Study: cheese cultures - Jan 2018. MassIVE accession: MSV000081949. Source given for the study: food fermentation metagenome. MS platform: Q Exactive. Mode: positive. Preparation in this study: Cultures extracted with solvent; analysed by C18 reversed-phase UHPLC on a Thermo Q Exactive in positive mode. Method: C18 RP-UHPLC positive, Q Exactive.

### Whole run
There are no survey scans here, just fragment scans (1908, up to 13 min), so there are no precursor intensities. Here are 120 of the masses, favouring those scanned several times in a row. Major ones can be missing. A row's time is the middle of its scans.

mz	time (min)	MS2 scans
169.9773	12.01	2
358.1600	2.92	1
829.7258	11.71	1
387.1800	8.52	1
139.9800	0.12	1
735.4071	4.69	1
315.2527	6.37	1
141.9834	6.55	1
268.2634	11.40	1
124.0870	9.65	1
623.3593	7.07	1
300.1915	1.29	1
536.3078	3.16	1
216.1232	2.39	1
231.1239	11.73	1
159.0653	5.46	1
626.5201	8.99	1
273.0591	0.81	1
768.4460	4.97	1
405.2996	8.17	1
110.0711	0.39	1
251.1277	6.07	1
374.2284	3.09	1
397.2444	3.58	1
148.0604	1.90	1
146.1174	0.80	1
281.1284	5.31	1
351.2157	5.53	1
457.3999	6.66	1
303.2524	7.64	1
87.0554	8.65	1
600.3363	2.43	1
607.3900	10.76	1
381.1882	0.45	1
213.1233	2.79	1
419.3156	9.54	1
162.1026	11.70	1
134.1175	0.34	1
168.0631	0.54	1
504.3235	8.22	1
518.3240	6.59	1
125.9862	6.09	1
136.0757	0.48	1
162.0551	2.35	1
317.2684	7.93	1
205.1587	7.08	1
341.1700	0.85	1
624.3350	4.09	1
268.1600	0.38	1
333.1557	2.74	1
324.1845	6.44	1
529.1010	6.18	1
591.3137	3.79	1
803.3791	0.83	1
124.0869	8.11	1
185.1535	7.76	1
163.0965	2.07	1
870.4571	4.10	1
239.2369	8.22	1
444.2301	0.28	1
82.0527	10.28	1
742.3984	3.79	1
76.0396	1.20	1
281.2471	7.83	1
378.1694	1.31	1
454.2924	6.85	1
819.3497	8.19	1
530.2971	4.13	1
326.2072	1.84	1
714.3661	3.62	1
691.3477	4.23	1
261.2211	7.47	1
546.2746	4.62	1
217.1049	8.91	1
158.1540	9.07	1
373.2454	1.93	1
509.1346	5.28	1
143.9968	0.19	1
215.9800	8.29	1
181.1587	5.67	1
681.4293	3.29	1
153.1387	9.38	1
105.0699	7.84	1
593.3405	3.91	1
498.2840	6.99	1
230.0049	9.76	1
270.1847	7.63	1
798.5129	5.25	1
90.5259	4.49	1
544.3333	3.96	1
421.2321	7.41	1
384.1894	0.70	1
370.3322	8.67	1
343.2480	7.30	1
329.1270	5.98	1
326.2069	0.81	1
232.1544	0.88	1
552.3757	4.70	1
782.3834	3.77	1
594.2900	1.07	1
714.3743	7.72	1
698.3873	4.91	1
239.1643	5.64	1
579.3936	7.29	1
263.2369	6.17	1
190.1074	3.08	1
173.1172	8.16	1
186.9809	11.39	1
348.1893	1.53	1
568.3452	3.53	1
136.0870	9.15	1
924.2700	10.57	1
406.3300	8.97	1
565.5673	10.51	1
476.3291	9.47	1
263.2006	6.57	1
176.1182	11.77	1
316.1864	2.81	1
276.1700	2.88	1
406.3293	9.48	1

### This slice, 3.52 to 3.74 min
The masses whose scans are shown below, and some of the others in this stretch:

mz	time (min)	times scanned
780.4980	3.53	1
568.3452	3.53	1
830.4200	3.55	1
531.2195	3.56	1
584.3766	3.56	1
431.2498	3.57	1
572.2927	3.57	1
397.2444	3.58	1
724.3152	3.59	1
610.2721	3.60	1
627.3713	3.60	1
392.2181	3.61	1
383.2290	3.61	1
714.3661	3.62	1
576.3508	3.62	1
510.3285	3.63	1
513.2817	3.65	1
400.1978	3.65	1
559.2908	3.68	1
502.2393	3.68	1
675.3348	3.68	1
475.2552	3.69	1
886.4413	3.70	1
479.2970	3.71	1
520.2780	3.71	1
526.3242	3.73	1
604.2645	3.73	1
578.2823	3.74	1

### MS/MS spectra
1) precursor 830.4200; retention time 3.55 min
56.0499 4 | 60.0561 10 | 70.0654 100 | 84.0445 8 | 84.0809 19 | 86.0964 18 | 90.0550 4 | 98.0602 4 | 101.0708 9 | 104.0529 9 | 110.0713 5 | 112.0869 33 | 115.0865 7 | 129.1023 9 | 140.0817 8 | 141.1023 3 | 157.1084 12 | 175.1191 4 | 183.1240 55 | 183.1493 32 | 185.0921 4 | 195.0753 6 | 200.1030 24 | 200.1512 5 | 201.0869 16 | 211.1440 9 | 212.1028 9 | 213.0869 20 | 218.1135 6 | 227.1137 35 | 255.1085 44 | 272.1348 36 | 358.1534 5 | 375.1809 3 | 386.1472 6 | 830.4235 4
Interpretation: Low-mass fragments fit 157.1084 C6H13N4O+, 140.0817 C6H10N3O+, 129.1023 C6H13N2O+, 115.0865 C5H11N2O+, 112.0869 C5H10N3+, 110.0713 C5H8N3+, 101.0708 C4H9N2O+, 86.0964 C5H12N+, 84.0809 C5H10N+, 84.0445 C4H6NO+, 70.0654 C4H8N+. Possible markers: 86.0964 (leucine or isoleucine immonium), 84.0809 (lysine or pipecolate immonium), 70.0654 (proline immonium). Formula: undetermined. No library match.

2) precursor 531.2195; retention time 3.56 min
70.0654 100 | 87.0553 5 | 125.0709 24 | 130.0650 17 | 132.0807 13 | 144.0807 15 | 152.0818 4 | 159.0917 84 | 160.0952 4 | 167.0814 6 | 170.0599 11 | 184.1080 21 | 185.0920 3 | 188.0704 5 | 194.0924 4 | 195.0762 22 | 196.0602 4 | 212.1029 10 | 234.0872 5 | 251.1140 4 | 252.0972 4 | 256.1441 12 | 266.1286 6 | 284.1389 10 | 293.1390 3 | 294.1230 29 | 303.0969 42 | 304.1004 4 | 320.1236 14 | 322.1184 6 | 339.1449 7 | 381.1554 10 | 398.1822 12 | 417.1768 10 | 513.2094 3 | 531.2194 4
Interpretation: C24H31N6O8+; most likely C24H30N6O8 as [M+H]+. No structure assigned. Confidence 1.00. Class: Polypeptides.
Peaks:
- 70.0654: C4H8N+
- 87.0553: C3H7N2O+
- 125.0709: C6H9N2O+
- 130.0650: C9H8N+
- 132.0807: C9H10N+
- 144.0807: C10H10N+
- 152.0818: C7H10N3O+
- 159.0917: C10H11N2+
- 167.0814: C8H11N2O2+
- 170.0599: C11H8NO+
- 184.1080: C8H14N3O2+
- 188.0704: C11H10NO2+
- 194.0924: C9H12N3O2+
- 195.0762: C9H11N2O3+
- 212.1029: C9H14N3O3+
- 234.0872: C11H12N3O3+
- 251.1140: C11H15N4O3+
- 256.1441: C15H18N3O+
- 266.1286: C16H16N3O+
- 284.1389: C16H18N3O2+
- 294.1230: C17H16N3O2+
- 303.0969: C15H15N2O5+
- 320.1236: C15H18N3O5+
- 322.1184: C18H16N3O3+
- 417.1768: C20H25N4O6+
- 531.2194: C24H31N6O8+ precursor
Possible structures for C24H30N6O8 [M+H]+ (probability):
- 0.22 NC(=O)CC(N)C(=O)N1CCCC1C(=O)NC(Cc1c[nH]c2ccccc12)C(=O)NC(CC(=O)O)C(=O)O (in silico)
- 0.78 not listed

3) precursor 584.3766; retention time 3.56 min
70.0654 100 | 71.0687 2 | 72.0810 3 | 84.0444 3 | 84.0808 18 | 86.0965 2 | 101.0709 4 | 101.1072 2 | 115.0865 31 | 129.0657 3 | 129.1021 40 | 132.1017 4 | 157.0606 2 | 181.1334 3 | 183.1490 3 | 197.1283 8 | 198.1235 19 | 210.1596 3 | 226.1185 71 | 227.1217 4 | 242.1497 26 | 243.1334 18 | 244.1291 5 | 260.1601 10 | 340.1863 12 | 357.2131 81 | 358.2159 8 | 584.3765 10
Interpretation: C27H50N7O7+; most likely C27H49N7O7 as [M+H]+. No structure assigned. Confidence 1.00.
Peaks:
- 70.0654: C4H8N+
- 84.0808: C5H10N+
- 101.0709: C4H9N2O+
- 115.0865: C5H11N2O+
- 129.1021: C6H13N2O+
- 197.1283: C10H17N2O2+
- 198.1235: C9H16N3O2+
- 226.1185: C10H16N3O3+
- 242.1497: C11H20N3O3+
- 243.1334: C11H19N2O4+
- 244.1291: C10H18N3O4+
- 260.1601: C11H22N3O4+
- 340.1863: C16H26N3O5+
- 357.2131: C16H29N4O5+
- 584.3765: C27H50N7O7+ precursor
Possible structures for C27H49N7O7 [M+H]+ (probability):
- 0.09 CC(C)CC(NC(=O)C(CCC(N)=O)NC(=O)C1CCCN1C(=O)C(NC(=O)C(N)CCCCN)C(C)C)C(=O)O (in silico)
- 0.03 CCC(C)C(NC(=O)C(CCC(N)=O)NC(=O)C1CCCN1C(=O)C(NC(=O)C(N)CCCCN)C(C)C)C(=O)O (in silico)
- 0.88 not listed

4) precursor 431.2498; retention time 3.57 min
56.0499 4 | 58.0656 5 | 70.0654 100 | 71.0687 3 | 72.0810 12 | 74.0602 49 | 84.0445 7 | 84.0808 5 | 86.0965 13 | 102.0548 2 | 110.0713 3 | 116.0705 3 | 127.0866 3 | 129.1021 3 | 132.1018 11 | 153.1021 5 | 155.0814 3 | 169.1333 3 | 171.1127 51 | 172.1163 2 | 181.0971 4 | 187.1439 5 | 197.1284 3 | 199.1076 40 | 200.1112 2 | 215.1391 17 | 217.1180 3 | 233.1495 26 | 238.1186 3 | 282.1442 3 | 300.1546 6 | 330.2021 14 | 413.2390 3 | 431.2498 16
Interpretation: C19H35N4O7+; most likely C19H34N4O7 as [M+H]+. No structure assigned. Confidence 0.85.
Peaks:
- 56.0499: C3H6N+
- 58.0656: C3H8N+
- 70.0654: C4H8N+
- 72.0810: C4H10N+
- 74.0602: C3H8NO+
- 84.0445: C4H6NO+
- 84.0808: C5H10N+
- 86.0965: C5H12N+
- 132.1018: C6H14NO2+
- 153.1021: C8H13N2O+
- 171.1127: C8H15N2O2+
- 187.1439: C9H19N2O2+
- 199.1076: C9H15N2O3+
- 215.1391: C10H19N2O3+
- 233.1495: C10H21N2O4+
- 300.1546: C13H22N3O5+
- 330.2021: C15H28N3O5+
- 431.2498: C19H35N4O7+ precursor
Possible structures for C19H34N4O7 [M+H]+ (probability):
- 0.07 CCC(C)C(NC(=O)C(NC(=O)C1CCCN1C(=O)C(N)C(C)O)C(C)O)C(=O)O (in silico)
- 0.06 CC(C)CC(NC(=O)C(NC(=O)C1CCCN1C(=O)C(N)C(C)O)C(C)O)C(=O)O (in silico)
- 0.87 not listed

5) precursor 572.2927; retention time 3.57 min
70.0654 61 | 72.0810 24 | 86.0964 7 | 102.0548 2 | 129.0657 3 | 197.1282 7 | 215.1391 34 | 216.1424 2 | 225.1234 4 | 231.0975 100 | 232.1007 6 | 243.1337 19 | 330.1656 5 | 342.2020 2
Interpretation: C25H42N5O10+; most likely C25H41N5O10 as [M+H]+. No structure assigned. Confidence 1.00.
Peaks:
- 70.0654: C4H8N+
- 72.0810: C4H10N+
- 86.0964: C5H12N+
- 197.1282: C10H17N2O2+
- 215.1391: C10H19N2O3+
- 225.1234: C11H17N2O3+
- 231.0975: C9H15N2O5+
- 243.1337: C11H19N2O4+
- 330.1656: C14H24N3O6+
Possible structures for C25H41N5O10 [M+H]+ (probability):
- 0.06 CCC(C)C(NC(=O)C(N)CCC(=O)O)C(=O)NC(C(=O)N1CCCC1C(=O)NC(CC(=O)O)C(=O)O)C(C)C (in silico)
- 0.04 CC(C)CC(NC(=O)C(N)CCC(=O)O)C(=O)NC(C(=O)N1CCCC1C(=O)NC(CC(=O)O)C(=O)O)C(C)C (in silico)
- 0.90 not listed

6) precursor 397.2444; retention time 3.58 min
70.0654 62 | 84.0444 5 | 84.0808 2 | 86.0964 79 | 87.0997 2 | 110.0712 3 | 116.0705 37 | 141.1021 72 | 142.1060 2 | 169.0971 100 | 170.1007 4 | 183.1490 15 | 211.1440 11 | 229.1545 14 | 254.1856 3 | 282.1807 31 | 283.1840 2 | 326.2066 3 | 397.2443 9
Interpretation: C19H33N4O5+; most likely C19H32N4O5 as [M+H]+. No structure assigned. Confidence 0.99. Class: Polypeptides.
Peaks:
- 70.0654: C4H8N+
- 84.0444: C4H6NO+
- 86.0964: C5H12N+
- 116.0705: C5H10NO2+
- 141.1021: C7H13N2O+
- 169.0971: C8H13N2O2+
- 183.1490: C10H19N2O+
- 211.1440: C11H19N2O2+
- 229.1545: C11H21N2O3+
- 282.1807: C14H24N3O3+
- 397.2443: C19H33N4O5+ precursor
Possible structures for C19H32N4O5 [M+H]+ (probability):
- 0.09 CC(C)CC(NC(=O)C1CCCN1C(=O)C(C)N)C(=O)N1CCCC1C(=O)O (in silico)
- 0.06 CCC(C)C(NC(=O)C1CCCN1C(=O)C(C)N)C(=O)N1CCCC1C(=O)O (in silico)
- 0.85 not listed

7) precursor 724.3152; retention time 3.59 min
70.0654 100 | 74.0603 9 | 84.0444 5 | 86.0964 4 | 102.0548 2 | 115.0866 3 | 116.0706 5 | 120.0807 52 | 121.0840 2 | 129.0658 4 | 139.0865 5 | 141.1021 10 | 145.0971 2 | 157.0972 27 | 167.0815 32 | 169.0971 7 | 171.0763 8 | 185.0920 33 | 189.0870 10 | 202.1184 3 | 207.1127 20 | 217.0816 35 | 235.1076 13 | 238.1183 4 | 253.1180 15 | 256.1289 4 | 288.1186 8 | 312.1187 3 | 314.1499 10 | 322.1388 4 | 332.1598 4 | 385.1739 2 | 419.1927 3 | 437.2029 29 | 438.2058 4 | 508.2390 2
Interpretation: C31H46N7O13+; most likely C31H45N7O13 as [M+H]+. No structure assigned. Confidence 0.93. Class: Polypeptides.
Peaks:
- 70.0654: C4H8N+
- 74.0603: C3H8NO+
- 84.0444: C4H6NO+
- 86.0964: C5H12N+
- 116.0706: C5H10NO2+
- 120.0807: C8H10N+
- 129.0658: C5H9N2O2+
- 139.0865: C7H11N2O+
- 141.1021: C7H13N2O+
- 157.0972: C7H13N2O2+
- 167.0815: C8H11N2O2+
- 169.0971: C8H13N2O2+
- 171.0763: C7H11N2O3+
- 185.0920: C8H13N2O3+
- 189.0870: C7H13N2O4+
- 207.1127: C11H15N2O2+
- 217.0816: C8H13N2O5+
- 235.1076: C12H15N2O3+
- 238.1183: C11H16N3O3+
- 253.1180: C12H17N2O4+
- 288.1186: C11H18N3O6+
- 314.1499: C17H20N3O3+
- 332.1598: C17H22N3O4+
Possible structures for C31H45N7O13 [M+H]+ (probability):
- 0.20 CC(NC(=O)C(CC(=O)O)NC(=O)C(N)C(C)O)C(=O)N1CCCC1C(=O)NC(CO)C(=O)NC(Cc1ccccc1)C(=O)NC(CO)C(=O)O (in silico)
- 0.80 not listed

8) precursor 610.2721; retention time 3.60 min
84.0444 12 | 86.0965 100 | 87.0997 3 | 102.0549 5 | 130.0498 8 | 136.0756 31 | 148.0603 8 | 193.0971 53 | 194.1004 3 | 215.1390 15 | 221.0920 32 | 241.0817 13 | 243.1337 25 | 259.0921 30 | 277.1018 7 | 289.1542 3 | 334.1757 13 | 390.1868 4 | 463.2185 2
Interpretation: Low-mass fragments fit 136.0756 C8H10NO+, 130.0498 C5H8NO3+, 102.0549 C4H8NO2+, 86.0965 C5H12N+, 84.0444 C4H6NO+. Possible markers: 136.0756 (tyrosine immonium), 86.0965 (leucine or isoleucine immonium). Formula: undetermined. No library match.

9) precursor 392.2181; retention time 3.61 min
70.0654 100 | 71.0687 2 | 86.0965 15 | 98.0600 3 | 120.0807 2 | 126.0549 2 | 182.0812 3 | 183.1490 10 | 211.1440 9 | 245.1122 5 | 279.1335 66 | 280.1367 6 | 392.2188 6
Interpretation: Tentatively Ile-Pro-Tyr, CCC(C)C(N)C(=O)N1CCCC1C(=O)NC(Cc1ccc(O)cc1)C(=O)O or a related isomer (C20H29N3O5, [M+H]+). Confidence 0.53. Class: Carboxylic acids and derivatives.
Peaks:
- 70.0654: C4H8N+
- 86.0965: C5H12N+
- 183.1490: C10H19N2O+
- 211.1440: C11H19N2O2+
- 245.1122: C10H17N2O5+
- 279.1335: C14H19N2O4+
- 392.2188: C20H30N3O5+ precursor
Possible structures for C20H29N3O5 [M+H]+ (probability):
- 0.29 Ile-Pro-Tyr, CCC(C)C(N)C(=O)N1CCCC1C(=O)NC(Cc1ccc(O)cc1)C(=O)O
- 0.15 Leu-Pro-Tyr, CC(C)CC(N)C(=O)N1CCCC1C(=O)NC(Cc1ccc(O)cc1)C(=O)O
- 0.56 not listed

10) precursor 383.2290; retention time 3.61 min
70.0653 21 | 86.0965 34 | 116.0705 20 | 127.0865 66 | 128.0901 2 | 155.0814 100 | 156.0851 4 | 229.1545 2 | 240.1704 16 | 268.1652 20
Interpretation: C18H31N4O5+; most likely C18H30N4O5 as [M+H]+. No structure assigned. Confidence 0.99. Class: Polypeptides.
Peaks:
- 70.0653: C4H8N+
- 86.0965: C5H12N+
- 116.0705: C5H10NO2+
- 127.0865: C6H11N2O+
- 155.0814: C7H11N2O2+
- 240.1704: C12H22N3O2+
- 268.1652: C13H22N3O3+
Possible structures for C18H30N4O5 [M+H]+ (probability):
- 0.21 CCC(C)C(NC(=O)C1CCCN1C(=O)CN)C(=O)N1CCCC1C(=O)O
- 0.08 CC(C)CC(NC(=O)C1CCCN1C(=O)CN)C(=O)N1CCCC1C(=O)O (in silico)
- 0.71 not listed

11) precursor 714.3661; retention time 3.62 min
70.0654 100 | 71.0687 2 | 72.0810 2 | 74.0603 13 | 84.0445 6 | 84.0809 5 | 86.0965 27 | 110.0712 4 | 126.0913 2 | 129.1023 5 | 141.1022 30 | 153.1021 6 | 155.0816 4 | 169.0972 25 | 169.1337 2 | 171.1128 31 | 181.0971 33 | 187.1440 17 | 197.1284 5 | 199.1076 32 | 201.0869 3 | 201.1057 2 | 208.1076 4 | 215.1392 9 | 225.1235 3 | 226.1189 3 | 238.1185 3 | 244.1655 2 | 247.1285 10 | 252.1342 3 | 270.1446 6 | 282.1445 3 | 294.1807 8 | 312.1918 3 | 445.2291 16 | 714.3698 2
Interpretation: Low-mass fragments fit 171.1128 C8H15N2O2+, 169.0972 C8H13N2O2+, 153.1021 C8H13N2O+, 141.1022 C7H13N2O+, 86.0965 C5H12N+, 84.0445 C4H6NO+, 74.0603 C3H8NO+, 70.0654 C4H8N+. Possible markers: 86.0965 (leucine or isoleucine immonium), 70.0654 (proline immonium). Formula: undetermined. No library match.

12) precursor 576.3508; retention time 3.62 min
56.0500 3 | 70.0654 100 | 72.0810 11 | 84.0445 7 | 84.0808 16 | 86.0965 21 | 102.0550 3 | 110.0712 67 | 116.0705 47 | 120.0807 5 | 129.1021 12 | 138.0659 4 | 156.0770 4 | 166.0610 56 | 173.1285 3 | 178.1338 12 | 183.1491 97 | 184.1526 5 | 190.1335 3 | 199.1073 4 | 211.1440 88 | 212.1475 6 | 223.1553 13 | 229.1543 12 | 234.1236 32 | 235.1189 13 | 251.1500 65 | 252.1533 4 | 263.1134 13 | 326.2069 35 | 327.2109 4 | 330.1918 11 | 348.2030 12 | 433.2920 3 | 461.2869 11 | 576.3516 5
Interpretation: C28H46N7O6+; most likely C28H45N7O6 as [M+H]+. No structure assigned. Confidence 0.96. Class: Polypeptides.
Peaks:
- 70.0654: C4H8N+
- 72.0810: C4H10N+
- 84.0445: C4H6NO+
- 84.0808: C5H10N+
- 86.0965: C5H12N+
- 110.0712: C5H8N3+
- 116.0705: C5H10NO2+
- 120.0807: C8H10N+
- 129.1021: C6H13N2O+
- 166.0610: C7H8N3O2+
- 178.1338: C10H16N3+
- 183.1491: C10H19N2O+
- 211.1440: C11H19N2O2+
- 223.1553: C11H19N4O+
- 229.1543: C11H21N2O3+
- 234.1236: C12H16N3O2+
- 235.1189: C11H15N4O2+
- 251.1500: C12H19N4O2+
- 263.1134: C12H15N4O3+
- 326.2069: C16H28N3O4+
- 348.2030: C17H26N5O3+
- 461.2869: C23H37N6O4+
- 576.3516: C28H46N7O6+ precursor

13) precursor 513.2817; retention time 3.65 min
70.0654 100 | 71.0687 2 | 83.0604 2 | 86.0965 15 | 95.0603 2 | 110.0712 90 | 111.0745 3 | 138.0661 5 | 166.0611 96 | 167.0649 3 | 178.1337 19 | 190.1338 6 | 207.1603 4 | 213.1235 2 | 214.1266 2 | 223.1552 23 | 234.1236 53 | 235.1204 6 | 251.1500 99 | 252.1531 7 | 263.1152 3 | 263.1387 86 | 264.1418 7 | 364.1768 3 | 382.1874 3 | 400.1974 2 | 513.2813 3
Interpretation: C26H37N6O5+; most likely C26H36N6O5 as [M+H]+. No structure assigned. Confidence 0.98. Class: Polypeptides.
Peaks:
- 70.0654: C4H8N+
- 86.0965: C5H12N+
- 110.0712: C5H8N3+
- 138.0661: C6H8N3O+
- 166.0611: C7H8N3O2+
- 178.1337: C10H16N3+
- 190.1338: C11H16N3+
- 207.1603: C11H19N4+
- 223.1552: C11H19N4O+
- 234.1236: C12H16N3O2+
- 251.1500: C12H19N4O2+
- 263.1387: C14H19N2O3+
- 513.2813: C26H37N6O5+ precursor
Possible structures for C26H36N6O5 [M+H]+ (probability):
- 0.34 Angiotensin I/II (5-8), CCC(C)C(N)C(=O)NC(Cc1cnc[nH]1)C(=O)N1CCCC1C(=O)NC(Cc1ccccc1)C(=O)O
- 0.11 CC(C)CC(N)C(=O)NC(Cc1cnc[nH]1)C(=O)N1CCCC1C(=O)NC(Cc1ccccc1)C(=O)O (in silico)
- 0.55 not listed

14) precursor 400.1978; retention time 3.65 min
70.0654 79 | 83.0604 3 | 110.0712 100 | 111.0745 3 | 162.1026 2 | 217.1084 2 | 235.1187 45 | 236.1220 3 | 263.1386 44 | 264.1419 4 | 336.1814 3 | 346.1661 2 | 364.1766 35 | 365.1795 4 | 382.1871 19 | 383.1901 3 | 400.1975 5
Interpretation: Tentatively NC(Cc1cnc[nH]1)C(=O)N1CCCC1C(=O)NC(Cc1ccccc1)C(=O)O or a related isomer (C20H25N5O4, [M+H]+). Confidence 0.53. Class: Polypeptides.
Peaks:
- 70.0654: C4H8N+
- 110.0712: C5H8N3+
- 235.1187: C11H15N4O2+
- 263.1386: C14H19N2O3+
- 364.1766: C20H22N5O2+
- 382.1871: C20H24N5O3+
- 400.1975: C20H26N5O4+ precursor
Possible structures for C20H25N5O4 [M+H]+ (probability):
- 0.45 NC(Cc1cnc[nH]1)C(=O)N1CCCC1C(=O)NC(Cc1ccccc1)C(=O)O
- 0.55 not listed

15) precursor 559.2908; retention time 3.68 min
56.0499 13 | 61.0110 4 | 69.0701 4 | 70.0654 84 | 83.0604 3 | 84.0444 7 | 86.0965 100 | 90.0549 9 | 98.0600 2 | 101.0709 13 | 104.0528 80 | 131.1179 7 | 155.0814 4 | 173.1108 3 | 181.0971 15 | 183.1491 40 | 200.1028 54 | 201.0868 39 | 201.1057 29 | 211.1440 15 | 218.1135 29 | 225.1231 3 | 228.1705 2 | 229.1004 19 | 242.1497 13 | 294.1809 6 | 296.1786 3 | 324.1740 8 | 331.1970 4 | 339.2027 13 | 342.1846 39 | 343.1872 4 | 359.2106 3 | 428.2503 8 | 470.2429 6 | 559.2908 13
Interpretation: C24H43N6O7S+; most likely C24H42N6O7S as [M+H]+. No structure assigned. Confidence 0.98. Class: Polypeptides.
Peaks:
- 56.0499: C3H6N+
- 70.0654: C4H8N+
- 84.0444: C4H6NO+
- 86.0965: C5H12N+
- 90.0549: C3H8NO2+
- 101.0709: C4H9N2O+
- 104.0528: C4H10NS+
- 131.1179: C6H15N2O+
- 181.0971: C9H13N2O2+
- 183.1491: C10H19N2O+
- 200.1028: C8H14N3O3+
- 201.0868: C8H13N2O4+
- 201.1057: C9H17N2OS+
- 211.1440: C11H19N2O2+
- 218.1135: C8H16N3O4+
- 242.1497: C11H20N3O3+
- 294.1809: C15H24N3O3+
- 324.1740: C16H26N3O2S+
- 331.1970: C14H27N4O5+
- 339.2027: C16H27N4O4+
- 342.1846: C16H28N3O3S+
- 428.2503: C19H34N5O6+
- 470.2429: C21H36N5O5S+
- 559.2908: C24H43N6O7S+ precursor
Possible structures for C24H42N6O7S [M+H]+ (probability):
- 0.29 CCC(C)C(NC(=O)C1CCCN1C(=O)C(N)CCSC)C(=O)NC(CCC(N)=O)C(=O)NC(C)C(=O)O
- 0.05 CSCCC(N)C(=O)N1CCCC1C(=O)NC(CC(C)C)C(=O)NC(CCC(N)=O)C(=O)NC(C)C(=O)O (in silico)
- 0.66 not listed

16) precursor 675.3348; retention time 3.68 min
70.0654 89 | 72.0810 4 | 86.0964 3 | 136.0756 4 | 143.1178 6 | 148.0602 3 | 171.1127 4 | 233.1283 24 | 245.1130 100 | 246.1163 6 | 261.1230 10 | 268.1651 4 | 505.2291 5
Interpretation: C32H47N6O10+; most likely C32H46N6O10 as [M+H]+. No structure assigned. Confidence 0.98.
Peaks:
- 70.0654: C4H8N+
- 72.0810: C4H10N+
- 136.0756: C8H10NO+
- 143.1178: C7H15N2O+
- 233.1283: C13H17N2O2+
- 245.1130: C10H17N2O5+
- 261.1230: C14H17N2O3+
- 268.1651: C13H22N3O3+
- 505.2291: C24H33N4O8+

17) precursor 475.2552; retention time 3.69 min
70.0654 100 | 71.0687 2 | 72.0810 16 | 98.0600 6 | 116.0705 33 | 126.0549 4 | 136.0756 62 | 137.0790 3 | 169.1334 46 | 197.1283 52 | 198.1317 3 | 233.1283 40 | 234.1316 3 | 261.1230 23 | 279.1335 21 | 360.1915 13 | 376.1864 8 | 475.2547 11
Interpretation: C24H35N4O6+; most likely C24H34N4O6 as [M+H]+. No structure assigned. Confidence 0.99. Class: Polypeptides.
Peaks:
- 70.0654: C4H8N+
- 72.0810: C4H10N+
- 98.0600: C5H8NO+
- 116.0705: C5H10NO2+
- 126.0549: C6H8NO2+
- 136.0756: C8H10NO+
- 169.1334: C9H17N2O+
- 197.1283: C10H17N2O2+
- 233.1283: C13H17N2O2+
- 261.1230: C14H17N2O3+
- 279.1335: C14H19N2O4+
- 360.1915: C19H26N3O4+
- 376.1864: C19H26N3O5+
- 475.2547: C24H35N4O6+ precursor
Possible structures for C24H34N4O6 [M+H]+ (probability):
- 0.22 CC(C)C(N)C(=O)N1CCCC1C(=O)NC(Cc1ccc(O)cc1)C(=O)N1CCCC1C(=O)O (in silico)
- 0.78 not listed

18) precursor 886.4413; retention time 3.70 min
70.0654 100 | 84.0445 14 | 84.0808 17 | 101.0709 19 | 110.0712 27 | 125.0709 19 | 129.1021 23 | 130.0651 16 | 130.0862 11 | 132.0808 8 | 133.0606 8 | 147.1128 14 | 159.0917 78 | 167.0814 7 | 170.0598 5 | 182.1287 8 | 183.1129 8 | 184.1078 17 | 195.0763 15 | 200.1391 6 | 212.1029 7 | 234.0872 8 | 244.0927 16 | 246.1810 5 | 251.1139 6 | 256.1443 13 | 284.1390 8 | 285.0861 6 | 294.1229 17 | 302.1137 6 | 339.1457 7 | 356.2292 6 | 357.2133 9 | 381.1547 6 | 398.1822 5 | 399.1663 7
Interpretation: Low-mass fragments fit 167.0814 C8H11N2O2+, 159.0917 C10H11N2+, 147.1128 C6H15N2O2+, 132.0808 C9H10N+, 130.0862 C6H12NO2+, 130.0651 C9H8N+, 129.1021 C6H13N2O+, 125.0709 C6H9N2O+, 110.0712 C5H8N3+, 101.0709 C4H9N2O+, 84.0808 C5H10N+, 84.0445 C4H6NO+, 70.0654 C4H8N+. Possible markers: 159.0917 (tryptophan immonium), 130.0651 (indole methylene), 110.0712 (histidine immonium). Formula: undetermined. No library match.

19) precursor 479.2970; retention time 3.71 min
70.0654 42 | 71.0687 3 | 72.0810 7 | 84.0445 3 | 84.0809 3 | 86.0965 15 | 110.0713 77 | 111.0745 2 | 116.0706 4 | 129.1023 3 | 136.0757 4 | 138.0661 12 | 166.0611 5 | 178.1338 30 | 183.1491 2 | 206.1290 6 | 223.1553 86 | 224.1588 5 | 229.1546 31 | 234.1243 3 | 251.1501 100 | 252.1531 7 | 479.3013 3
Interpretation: The ion is C23H39N6O5+. Confidence 1.00. Class: Polypeptides.
Peaks:
- 70.0654: C4H8N+
- 72.0810: C4H10N+
- 86.0965: C5H12N+
- 110.0713: C5H8N3+
- 138.0661: C6H8N3O+
- 166.0611: C7H8N3O2+
- 178.1338: C10H16N3+
- 206.1290: C11H16N3O+
- 223.1553: C11H19N4O+
- 229.1546: C11H21N2O3+
- 251.1501: C12H19N4O2+
- 479.3013: C23H39N6O5+ precursor

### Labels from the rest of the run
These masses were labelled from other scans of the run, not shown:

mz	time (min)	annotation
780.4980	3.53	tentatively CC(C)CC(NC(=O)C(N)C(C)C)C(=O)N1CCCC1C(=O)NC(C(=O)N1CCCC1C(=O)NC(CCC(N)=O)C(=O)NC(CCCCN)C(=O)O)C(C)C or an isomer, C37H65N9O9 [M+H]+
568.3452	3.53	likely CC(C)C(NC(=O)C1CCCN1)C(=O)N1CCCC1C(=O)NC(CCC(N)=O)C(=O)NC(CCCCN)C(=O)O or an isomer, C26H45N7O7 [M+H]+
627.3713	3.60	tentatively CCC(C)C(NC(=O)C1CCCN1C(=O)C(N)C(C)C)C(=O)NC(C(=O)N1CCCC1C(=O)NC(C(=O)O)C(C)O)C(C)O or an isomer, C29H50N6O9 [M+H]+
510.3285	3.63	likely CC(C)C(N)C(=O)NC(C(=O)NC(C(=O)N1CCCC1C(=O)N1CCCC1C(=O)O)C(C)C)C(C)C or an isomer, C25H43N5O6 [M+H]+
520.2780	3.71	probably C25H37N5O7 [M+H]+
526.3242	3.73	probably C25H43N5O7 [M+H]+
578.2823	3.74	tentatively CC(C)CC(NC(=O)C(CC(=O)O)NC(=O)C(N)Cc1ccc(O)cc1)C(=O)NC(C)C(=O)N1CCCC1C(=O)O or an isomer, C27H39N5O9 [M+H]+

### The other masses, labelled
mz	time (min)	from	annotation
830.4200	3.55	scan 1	no label
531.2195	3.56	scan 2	probably C24H30N6O8 [M+H]+
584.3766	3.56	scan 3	probably C27H49N7O7 [M+H]+
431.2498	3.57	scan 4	probably C19H34N4O7 [M+H]+
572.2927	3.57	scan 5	probably C25H41N5O10 [M+H]+
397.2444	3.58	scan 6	probably C19H32N4O5 [M+H]+
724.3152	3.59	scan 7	probably C31H45N7O13 [M+H]+
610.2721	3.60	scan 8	no label
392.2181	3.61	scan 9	tentatively Ile-Pro-Tyr or an isomer, C20H29N3O5 [M+H]+
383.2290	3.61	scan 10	probably C18H30N4O5 [M+H]+
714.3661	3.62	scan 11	no label
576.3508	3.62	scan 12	probably C28H45N7O6 [M+H]+
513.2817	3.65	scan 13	probably C26H36N6O5 [M+H]+
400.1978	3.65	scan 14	tentatively NC(Cc1cnc[nH]1)C(=O)N1CCCC1C(=O)NC(Cc1ccccc1)C(=O)O or an isomer, C20H25N5O4 [M+H]+
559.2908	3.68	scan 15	probably C24H42N6O7S [M+H]+
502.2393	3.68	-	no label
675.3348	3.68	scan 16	probably C32H46N6O10 [M+H]+
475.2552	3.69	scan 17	probably C24H34N4O6 [M+H]+
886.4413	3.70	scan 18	no label
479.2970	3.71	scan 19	C23H39N6O5+
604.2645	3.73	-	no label